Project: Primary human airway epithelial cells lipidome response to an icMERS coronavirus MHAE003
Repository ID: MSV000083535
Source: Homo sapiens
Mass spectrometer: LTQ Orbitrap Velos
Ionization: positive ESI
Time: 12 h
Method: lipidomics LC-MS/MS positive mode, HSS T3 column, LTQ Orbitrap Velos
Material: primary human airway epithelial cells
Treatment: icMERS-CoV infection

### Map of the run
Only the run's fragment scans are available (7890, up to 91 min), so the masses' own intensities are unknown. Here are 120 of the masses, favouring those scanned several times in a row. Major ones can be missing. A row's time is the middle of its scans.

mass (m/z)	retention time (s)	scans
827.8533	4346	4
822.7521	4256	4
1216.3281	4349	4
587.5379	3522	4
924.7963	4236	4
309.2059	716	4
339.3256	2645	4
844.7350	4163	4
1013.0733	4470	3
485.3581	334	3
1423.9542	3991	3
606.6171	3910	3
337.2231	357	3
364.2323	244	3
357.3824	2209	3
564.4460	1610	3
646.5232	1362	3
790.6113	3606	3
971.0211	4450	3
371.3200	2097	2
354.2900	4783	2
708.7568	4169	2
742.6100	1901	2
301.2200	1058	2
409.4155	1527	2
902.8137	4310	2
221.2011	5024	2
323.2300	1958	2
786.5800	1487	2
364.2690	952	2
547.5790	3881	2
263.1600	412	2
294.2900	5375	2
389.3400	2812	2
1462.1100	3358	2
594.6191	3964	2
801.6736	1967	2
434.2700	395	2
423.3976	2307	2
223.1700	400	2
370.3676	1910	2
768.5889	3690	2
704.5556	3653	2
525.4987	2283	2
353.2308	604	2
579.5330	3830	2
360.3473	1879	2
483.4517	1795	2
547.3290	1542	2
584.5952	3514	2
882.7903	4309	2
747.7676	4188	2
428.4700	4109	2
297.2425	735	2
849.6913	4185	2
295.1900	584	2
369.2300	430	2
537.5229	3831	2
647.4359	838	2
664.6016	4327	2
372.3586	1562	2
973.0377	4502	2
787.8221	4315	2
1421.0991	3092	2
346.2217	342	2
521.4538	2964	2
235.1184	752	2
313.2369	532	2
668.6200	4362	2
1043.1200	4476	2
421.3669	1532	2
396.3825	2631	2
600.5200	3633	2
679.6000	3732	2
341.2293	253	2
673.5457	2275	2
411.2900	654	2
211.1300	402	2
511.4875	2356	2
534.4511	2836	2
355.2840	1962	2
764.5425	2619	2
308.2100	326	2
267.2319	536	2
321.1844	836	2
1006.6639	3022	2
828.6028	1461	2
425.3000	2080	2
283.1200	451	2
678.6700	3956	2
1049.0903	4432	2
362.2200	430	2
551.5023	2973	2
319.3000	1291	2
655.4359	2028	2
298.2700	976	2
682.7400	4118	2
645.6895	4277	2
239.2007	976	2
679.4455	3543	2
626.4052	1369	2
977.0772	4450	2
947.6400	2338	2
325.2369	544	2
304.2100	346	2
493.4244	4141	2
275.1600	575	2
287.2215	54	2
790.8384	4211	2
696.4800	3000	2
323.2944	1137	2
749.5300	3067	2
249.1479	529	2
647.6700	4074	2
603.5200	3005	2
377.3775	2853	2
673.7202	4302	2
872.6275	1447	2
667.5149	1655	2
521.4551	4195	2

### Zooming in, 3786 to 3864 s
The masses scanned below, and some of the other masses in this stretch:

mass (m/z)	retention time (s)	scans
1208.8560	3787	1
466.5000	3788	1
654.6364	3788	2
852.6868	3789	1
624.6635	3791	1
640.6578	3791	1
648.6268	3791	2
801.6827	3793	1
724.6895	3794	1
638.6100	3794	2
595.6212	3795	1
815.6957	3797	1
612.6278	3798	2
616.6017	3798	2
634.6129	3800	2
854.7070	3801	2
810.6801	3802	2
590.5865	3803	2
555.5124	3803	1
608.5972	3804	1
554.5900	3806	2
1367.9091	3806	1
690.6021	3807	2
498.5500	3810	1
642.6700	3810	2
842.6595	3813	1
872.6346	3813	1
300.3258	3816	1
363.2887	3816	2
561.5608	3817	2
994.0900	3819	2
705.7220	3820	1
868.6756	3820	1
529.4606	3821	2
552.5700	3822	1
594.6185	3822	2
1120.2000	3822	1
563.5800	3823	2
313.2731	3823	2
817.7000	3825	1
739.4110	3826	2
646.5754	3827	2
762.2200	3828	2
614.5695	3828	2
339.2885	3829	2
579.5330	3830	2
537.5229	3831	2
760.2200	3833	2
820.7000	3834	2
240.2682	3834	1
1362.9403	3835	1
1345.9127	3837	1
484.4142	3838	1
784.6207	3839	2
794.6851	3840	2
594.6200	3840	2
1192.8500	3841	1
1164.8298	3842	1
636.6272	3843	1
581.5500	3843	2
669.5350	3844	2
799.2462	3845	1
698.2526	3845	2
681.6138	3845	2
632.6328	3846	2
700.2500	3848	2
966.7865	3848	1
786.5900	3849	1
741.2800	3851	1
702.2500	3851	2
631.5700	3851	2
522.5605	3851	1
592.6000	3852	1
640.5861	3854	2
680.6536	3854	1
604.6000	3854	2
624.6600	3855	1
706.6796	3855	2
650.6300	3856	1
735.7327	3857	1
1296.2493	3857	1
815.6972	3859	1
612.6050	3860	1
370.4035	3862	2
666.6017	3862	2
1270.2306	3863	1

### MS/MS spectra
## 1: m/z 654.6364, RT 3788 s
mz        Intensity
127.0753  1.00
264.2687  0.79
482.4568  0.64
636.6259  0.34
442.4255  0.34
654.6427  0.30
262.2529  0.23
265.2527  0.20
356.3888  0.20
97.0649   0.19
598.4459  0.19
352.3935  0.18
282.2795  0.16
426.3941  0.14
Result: Tentatively the lipid Cer 41:0;O3 (C41H83NO4, [M+H]+). (p = 0.58).
Annotated peaks:
654.6427 precursor
482.4568 C30H60NO3+
442.4255 C27H56NO3+
426.3941 C26H52NO3+
356.3888 C23H50NO+
352.3935 C24H50N+
282.2795 C18H36NO+
265.2527 C18H33O+
264.2687 C18H34N+
262.2529 C18H32N+
127.0753 C7H11O2+
97.0649 C6H9O+

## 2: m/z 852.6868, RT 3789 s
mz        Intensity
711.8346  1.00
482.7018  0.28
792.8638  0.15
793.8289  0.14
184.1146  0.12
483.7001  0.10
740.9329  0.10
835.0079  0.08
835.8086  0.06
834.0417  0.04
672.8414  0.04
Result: Tentative composition C50H95NO7P+. This scan alone may not settle the call.

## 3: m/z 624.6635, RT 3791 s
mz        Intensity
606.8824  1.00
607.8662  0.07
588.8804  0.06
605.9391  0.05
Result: Tentative composition C41H86NO2+. This scan alone may not settle the call.

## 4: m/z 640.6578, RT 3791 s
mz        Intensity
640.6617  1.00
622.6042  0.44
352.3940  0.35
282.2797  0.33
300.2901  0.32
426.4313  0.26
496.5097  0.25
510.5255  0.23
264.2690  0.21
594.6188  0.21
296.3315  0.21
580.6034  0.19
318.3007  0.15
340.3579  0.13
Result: Precursor loses C2H6O to 594.6188.

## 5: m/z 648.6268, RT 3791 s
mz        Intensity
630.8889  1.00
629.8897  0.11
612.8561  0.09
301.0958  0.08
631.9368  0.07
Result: Ion formula C42H82NO3+; adduct and structure open. This scan alone may not settle the call.

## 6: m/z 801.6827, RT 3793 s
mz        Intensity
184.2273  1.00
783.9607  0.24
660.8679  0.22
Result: Tentative composition C46H94N2O6P+. Much of the strong signal is not assigned to this ion.

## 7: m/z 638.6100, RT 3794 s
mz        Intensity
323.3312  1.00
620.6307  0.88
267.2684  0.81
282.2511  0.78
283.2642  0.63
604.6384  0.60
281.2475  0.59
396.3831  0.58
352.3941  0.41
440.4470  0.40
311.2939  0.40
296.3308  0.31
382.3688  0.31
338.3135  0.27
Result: Unassigned.

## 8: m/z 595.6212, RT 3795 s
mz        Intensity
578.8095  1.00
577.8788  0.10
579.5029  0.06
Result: Reads as inorganic or metal-containing ion. (p = 0.65)

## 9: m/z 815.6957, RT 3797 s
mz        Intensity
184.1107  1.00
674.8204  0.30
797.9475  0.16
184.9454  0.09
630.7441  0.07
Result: Tentatively the lipid SM 42:1;O2 (C47H95N2O6P, [M+H]+). This scan alone may not settle the call. (p = 0.59).
Annotated peaks:
184.1107 C6H19NO3P+

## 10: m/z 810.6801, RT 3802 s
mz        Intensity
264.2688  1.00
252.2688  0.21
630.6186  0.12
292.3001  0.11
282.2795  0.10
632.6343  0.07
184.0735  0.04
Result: Fragments are those of a hexosylceramide. Mass fits HexCer 18:1;O2/24:1, C48H91NO8, as [M+H]+.
Annotated peaks:
632.6343 C42H82NO2+
630.6186 C42H80NO2+
292.3001 C20H38N+
282.2795 C18H36NO+
264.2688 C18H34N+
252.2688 C17H34N+

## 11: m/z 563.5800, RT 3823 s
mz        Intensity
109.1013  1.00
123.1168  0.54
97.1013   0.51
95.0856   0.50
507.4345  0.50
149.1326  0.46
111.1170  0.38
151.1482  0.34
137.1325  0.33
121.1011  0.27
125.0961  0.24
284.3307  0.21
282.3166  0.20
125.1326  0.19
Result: Small ions: 151.1482 C11H19+, 149.1326 C11H17+, 137.1325 C10H17+, 125.1326 C9H17+, 125.0961 C8H13O+, 123.1168 C9H15+, 121.1011 C9H13+, 111.1170 C8H15+, 109.1013 C8H13+, 97.1013 C7H13+, 95.0856 C7H11+.

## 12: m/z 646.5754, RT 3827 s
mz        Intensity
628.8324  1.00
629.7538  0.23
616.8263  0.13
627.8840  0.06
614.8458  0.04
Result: Reads as inorganic or metal-containing ion. (p = 0.80)

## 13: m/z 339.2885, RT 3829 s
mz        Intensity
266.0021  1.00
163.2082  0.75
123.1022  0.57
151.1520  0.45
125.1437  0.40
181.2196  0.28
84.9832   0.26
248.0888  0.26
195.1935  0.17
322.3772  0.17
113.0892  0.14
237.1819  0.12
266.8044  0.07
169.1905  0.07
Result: Ion formula C21H39O3+; adduct and structure open. This scan alone may not settle the call. Much of the strong signal is not assigned to this ion.

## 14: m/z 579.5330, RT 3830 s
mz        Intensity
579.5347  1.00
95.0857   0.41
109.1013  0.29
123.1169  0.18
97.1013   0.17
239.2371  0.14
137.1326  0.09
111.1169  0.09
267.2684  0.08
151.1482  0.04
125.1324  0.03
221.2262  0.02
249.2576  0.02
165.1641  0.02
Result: Tentative composition C37H71O4+.
Annotated peaks:
579.5347 precursor
267.2684 C18H35O+
249.2576 C18H33+
239.2371 C16H31O+
221.2262 C16H29+
165.1641 C12H21+
151.1482 C11H19+
137.1326 C10H17+
125.1324 C9H17+
123.1169 C9H15+
111.1169 C8H15+
109.1013 C8H13+
97.1013 C7H13+
95.0857 C7H11+

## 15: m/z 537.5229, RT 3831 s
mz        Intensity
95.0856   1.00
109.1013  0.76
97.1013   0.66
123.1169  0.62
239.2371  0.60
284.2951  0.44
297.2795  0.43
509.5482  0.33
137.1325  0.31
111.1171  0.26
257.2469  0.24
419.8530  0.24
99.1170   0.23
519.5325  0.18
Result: Ranked ion formulas (unconfirmed): C35H69O3+, score 0.52. The first would be C35H68O3 as [M+H]+. Under C35H69O3+: fragments: 297.2795 C19H37O2+, 257.2469 C16H33O2+, 239.2371 C16H31O+, 137.1325 C10H17+, 123.1169 C9H15+, 111.1171 C8H15+, 109.1013 C8H13+, 99.1170 C7H15+, 97.1013 C7H13+, 95.0856 C7H11+.

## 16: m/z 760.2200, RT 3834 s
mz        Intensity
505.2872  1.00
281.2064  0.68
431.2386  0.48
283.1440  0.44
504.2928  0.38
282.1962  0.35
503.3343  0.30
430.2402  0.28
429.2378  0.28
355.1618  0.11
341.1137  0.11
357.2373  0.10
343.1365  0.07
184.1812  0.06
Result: Reads as siloxane background ion. This scan alone may not settle the call. (p = 0.93)

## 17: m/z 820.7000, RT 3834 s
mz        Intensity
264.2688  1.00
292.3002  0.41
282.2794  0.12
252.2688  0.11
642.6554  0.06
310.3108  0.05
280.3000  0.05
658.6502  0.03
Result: Likely formula C50H95NO8 ([M+H-H2O]+, ion C50H94NO7+). (p = 0.97). Class: Sphingolipids.
Annotated peaks:
642.6554 C44H84NO+
310.3108 C20H40NO+
292.3002 C20H38N+
282.2794 C18H36NO+
280.3000 C19H38N+
264.2688 C18H34N+
252.2688 C17H34N+

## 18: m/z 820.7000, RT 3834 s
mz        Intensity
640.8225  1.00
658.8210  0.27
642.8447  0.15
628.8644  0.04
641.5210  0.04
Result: Ion formula C50H94NO7+; adduct and structure open. This scan alone may not settle the call. Much of the strong signal is not assigned to this ion.

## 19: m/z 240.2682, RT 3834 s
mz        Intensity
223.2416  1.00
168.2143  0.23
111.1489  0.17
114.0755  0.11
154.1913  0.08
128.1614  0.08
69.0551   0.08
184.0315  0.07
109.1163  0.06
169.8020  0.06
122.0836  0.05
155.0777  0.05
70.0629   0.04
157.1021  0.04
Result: Ion formula C16H34N+; adduct and structure open. (p = 0.95).
Annotated peaks:
223.2416 C16H31+ loss of NH3

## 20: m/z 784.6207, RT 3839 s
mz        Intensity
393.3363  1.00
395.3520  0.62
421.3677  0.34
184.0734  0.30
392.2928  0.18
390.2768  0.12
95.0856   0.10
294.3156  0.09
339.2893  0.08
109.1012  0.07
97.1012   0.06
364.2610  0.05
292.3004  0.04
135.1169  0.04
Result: Ion formula C45H87NO7P+; adduct and structure open. (p = 1.00). Class: Glycerophospholipids.
Annotated peaks:
421.3677 C27H49O3+
395.3520 C25H47O3+
393.3363 C25H45O3+
392.2928 C20H43NO4P+
390.2768 C20H41NO4P+
364.2610 C18H39NO4P+
339.2893 C21H39O3+
294.3156 C20H40N+
292.3004 C20H38N+
184.0734 C5H15NO4P+
135.1169 C10H15+
109.1012 C8H13+
97.1012 C7H13+
95.0856 C7H11+

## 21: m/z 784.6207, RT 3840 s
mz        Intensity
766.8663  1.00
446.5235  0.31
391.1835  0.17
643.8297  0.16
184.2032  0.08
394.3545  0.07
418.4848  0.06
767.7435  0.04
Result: Tentative composition C45H87NO7P+. Much of the strong signal is not assigned to this ion.

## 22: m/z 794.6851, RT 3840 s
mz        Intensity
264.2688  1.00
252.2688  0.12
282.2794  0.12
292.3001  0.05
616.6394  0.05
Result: Likely formula C48H93NO8 ([M+H-H2O]+, ion C48H92NO7+). (p = 0.99). Class: Sphingolipids.
Annotated peaks:
616.6394 C42H82NO+
292.3001 C20H38N+
282.2794 C18H36NO+
264.2688 C18H34N+
252.2688 C17H34N+

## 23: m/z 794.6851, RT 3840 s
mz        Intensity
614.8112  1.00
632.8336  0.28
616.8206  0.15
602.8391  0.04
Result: Ion formula C48H92NO7+; adduct and structure open. This scan alone may not settle the call. Much of the strong signal is not assigned to this ion.

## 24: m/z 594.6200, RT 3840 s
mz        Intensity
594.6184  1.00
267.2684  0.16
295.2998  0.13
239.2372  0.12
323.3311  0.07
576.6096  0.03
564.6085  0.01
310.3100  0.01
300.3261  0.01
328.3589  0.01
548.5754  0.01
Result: Ranked ion formulas (unconfirmed): C39H80NO2+, score 0.86. The first would be C39H79NO2 as [M+H]+. Under C39H80NO2+: peaks explained: 576.6096 C39H78NO+, 564.6085 C38H78NO+, 323.3311 C22H43O+, 310.3100 C20H40NO+, 300.3261 C19H42NO+, 295.2998 C20H39O+, 267.2684 C18H35O+, 239.2372 C16H31O+. Precursor loses H2O to 576.6096.

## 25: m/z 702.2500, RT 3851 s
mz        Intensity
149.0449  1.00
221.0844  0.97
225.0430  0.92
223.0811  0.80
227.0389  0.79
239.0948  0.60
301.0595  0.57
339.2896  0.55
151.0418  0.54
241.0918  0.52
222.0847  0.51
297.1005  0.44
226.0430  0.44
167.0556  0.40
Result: No annotation.

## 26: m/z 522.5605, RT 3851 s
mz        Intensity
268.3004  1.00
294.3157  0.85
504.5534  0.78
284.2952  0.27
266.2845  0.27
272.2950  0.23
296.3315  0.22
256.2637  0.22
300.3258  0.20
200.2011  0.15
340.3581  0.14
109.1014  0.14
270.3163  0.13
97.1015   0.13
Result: Likely formula C35H71NO ([M+H]+, ion C35H72NO+). (p = 0.71).
Annotated peaks:
340.3581 C22H46NO+
300.3258 C19H42NO+
296.3315 C20H42N+
294.3157 C20H40N+
284.2952 C18H38NO+
272.2950 C17H38NO+
270.3163 C18H40N+
268.3004 C18H38N+
266.2845 C18H36N+
256.2637 C16H34NO+
200.2011 C12H26NO+
109.1014 C8H13+
97.1015 C7H13+

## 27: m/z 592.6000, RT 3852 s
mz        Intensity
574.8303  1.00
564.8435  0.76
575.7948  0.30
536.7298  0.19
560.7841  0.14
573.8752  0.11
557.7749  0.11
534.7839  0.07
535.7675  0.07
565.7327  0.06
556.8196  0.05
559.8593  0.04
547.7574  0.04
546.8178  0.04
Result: Reads as inorganic or metal-containing ion. (p = 0.65)

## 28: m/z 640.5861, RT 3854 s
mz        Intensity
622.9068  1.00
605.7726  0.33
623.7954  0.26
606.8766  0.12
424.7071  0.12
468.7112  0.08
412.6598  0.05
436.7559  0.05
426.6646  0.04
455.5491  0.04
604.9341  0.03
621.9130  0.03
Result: Tentative composition C39H78NO5+. Much of the strong signal is not assigned to this ion.

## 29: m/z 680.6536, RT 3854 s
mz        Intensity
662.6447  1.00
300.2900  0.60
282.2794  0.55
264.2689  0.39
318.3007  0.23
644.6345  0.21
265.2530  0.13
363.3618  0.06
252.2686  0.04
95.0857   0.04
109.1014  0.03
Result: Tentatively the lipid Cer 43:1;O3 (C43H85NO4, [M+H]+). (p = 0.53).
Annotated peaks:
662.6447 C43H84NO3+ loss of H2O
644.6345 C43H82NO2+ loss of 2 H2O
363.3618 C25H47O+
318.3007 C18H40NO3+
300.2900 C18H38NO2+
282.2794 C18H36NO+
265.2530 C18H33O+
264.2689 C18H34N+
252.2686 C17H34N+

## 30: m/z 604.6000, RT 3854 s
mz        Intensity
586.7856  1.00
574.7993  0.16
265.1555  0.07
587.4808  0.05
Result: Reads as inorganic or metal-containing ion. (p = 0.65)

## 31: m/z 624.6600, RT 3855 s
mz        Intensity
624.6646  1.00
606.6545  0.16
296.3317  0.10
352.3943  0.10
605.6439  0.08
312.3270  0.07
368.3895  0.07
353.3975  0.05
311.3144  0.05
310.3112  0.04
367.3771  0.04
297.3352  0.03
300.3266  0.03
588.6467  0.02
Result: Likely formula C41H85NO2 ([M+H]+, ion C41H86NO2+). (p = 0.71).
Annotated peaks:
624.6646 precursor
606.6545 C41H84NO+ loss of H2O
588.6467 C41H82N+ loss of 2 H2O
368.3895 C24H50NO+
352.3943 C24H50N+
312.3270 C20H42NO+
310.3112 C20H40NO+
300.3266 C19H42NO+
296.3317 C20H42N+

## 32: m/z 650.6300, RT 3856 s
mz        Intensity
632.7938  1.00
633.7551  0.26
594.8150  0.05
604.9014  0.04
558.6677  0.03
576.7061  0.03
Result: Reads as inorganic or metal-containing ion. (p = 0.65)

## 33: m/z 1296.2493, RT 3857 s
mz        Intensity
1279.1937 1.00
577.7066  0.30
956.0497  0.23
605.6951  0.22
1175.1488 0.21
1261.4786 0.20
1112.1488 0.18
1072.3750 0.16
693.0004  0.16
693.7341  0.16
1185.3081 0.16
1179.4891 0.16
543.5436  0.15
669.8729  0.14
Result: Tentative composition C84H163N2O6+. Another ion of the same compound would help confirm this. Much of the strong signal is not assigned to this ion.

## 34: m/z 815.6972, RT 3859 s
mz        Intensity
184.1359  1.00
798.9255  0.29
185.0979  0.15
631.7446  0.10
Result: Tentative composition C47H96N2O6P+.

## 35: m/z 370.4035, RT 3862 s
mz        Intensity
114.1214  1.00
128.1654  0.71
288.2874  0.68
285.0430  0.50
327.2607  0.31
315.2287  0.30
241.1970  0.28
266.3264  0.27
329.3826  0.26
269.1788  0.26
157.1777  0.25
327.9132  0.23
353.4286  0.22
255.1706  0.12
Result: Ion formula C24H52NO+; adduct and structure open. This scan alone may not settle the call. Much of the strong signal is not assigned to this ion.

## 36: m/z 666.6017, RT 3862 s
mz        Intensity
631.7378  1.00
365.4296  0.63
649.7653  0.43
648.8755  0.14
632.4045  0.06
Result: Tentative composition C41H80NO5+. Much of the strong signal is not assigned to this ion.

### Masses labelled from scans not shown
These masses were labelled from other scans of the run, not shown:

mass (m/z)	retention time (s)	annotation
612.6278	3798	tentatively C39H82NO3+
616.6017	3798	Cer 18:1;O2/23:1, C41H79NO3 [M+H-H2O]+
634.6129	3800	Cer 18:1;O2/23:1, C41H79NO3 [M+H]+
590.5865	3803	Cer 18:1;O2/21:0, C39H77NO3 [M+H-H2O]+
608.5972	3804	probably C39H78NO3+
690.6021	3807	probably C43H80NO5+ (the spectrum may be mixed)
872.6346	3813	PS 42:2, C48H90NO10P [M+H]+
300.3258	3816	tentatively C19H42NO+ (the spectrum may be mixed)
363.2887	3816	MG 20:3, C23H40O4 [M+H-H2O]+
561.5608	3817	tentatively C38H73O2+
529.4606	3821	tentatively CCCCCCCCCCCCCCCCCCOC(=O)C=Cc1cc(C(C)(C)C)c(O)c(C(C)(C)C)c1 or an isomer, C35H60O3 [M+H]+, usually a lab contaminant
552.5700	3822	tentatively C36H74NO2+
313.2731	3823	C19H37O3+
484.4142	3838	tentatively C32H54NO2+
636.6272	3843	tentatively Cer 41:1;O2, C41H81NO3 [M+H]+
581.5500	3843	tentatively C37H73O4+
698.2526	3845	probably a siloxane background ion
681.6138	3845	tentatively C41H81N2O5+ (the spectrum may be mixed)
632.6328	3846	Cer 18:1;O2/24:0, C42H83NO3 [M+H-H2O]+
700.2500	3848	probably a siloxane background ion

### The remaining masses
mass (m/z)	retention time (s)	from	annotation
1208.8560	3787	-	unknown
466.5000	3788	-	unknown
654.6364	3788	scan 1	tentatively Cer 41:0;O3, C41H83NO4 [M+H]+
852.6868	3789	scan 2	tentatively C50H95NO7P+
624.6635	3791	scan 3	tentatively C41H86NO2+
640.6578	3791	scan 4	unknown
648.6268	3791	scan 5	probably C42H82NO3+
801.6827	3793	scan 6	tentatively C46H94N2O6P+ (the spectrum may be mixed)
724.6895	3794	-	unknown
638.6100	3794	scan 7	unknown
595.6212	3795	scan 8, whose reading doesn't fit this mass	unknown
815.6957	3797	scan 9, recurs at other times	tentatively SM 42:1;O2, C47H95N2O6P [M+H]+ (perhaps background, or a peak's tail)
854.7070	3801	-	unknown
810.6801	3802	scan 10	HexCer 18:1;O2/24:1, C48H91NO8 [M+H]+
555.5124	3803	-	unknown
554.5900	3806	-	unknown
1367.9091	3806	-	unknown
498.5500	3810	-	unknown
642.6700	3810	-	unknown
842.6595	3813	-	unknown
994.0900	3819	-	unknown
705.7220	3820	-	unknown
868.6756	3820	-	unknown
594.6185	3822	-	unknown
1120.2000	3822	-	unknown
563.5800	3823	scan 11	unknown
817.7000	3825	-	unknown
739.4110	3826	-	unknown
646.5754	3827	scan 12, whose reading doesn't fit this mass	unknown
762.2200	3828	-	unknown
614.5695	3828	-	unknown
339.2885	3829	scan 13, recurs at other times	probably C21H39O3+ (the spectrum may be mixed) (perhaps background, or a peak's tail)
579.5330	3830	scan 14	tentatively C37H71O4+
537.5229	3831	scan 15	unknown
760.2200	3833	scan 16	probably a siloxane background ion
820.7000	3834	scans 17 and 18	probably C50H95NO8 [M+H-H2O]+
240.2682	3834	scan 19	C16H34N+
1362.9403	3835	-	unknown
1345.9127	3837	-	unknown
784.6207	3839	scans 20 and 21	C45H87NO7P+
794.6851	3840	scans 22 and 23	probably C48H93NO8 [M+H-H2O]+
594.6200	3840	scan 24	unknown
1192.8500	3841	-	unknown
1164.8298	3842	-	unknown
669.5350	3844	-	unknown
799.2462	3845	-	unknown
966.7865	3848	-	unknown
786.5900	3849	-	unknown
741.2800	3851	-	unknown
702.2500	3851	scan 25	unknown
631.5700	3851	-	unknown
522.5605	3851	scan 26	probably C35H71NO [M+H]+
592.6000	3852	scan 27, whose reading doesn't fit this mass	unknown
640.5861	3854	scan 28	tentatively C39H78NO5+ (the spectrum may be mixed)
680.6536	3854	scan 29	tentatively Cer 43:1;O3, C43H85NO4 [M+H]+
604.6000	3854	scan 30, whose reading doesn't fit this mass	unknown
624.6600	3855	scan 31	probably C41H85NO2 [M+H]+
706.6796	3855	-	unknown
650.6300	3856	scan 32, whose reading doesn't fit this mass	unknown
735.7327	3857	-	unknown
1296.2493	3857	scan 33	tentatively C84H163N2O6+ (the spectrum may be mixed)
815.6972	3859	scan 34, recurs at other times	tentatively C47H96N2O6P+ (perhaps background, or a peak's tail)
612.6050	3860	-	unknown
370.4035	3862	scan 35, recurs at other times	probably C24H52NO+ (the spectrum may be mixed) (perhaps background, or a peak's tail)
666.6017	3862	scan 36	tentatively C41H80NO5+ (the spectrum may be mixed)
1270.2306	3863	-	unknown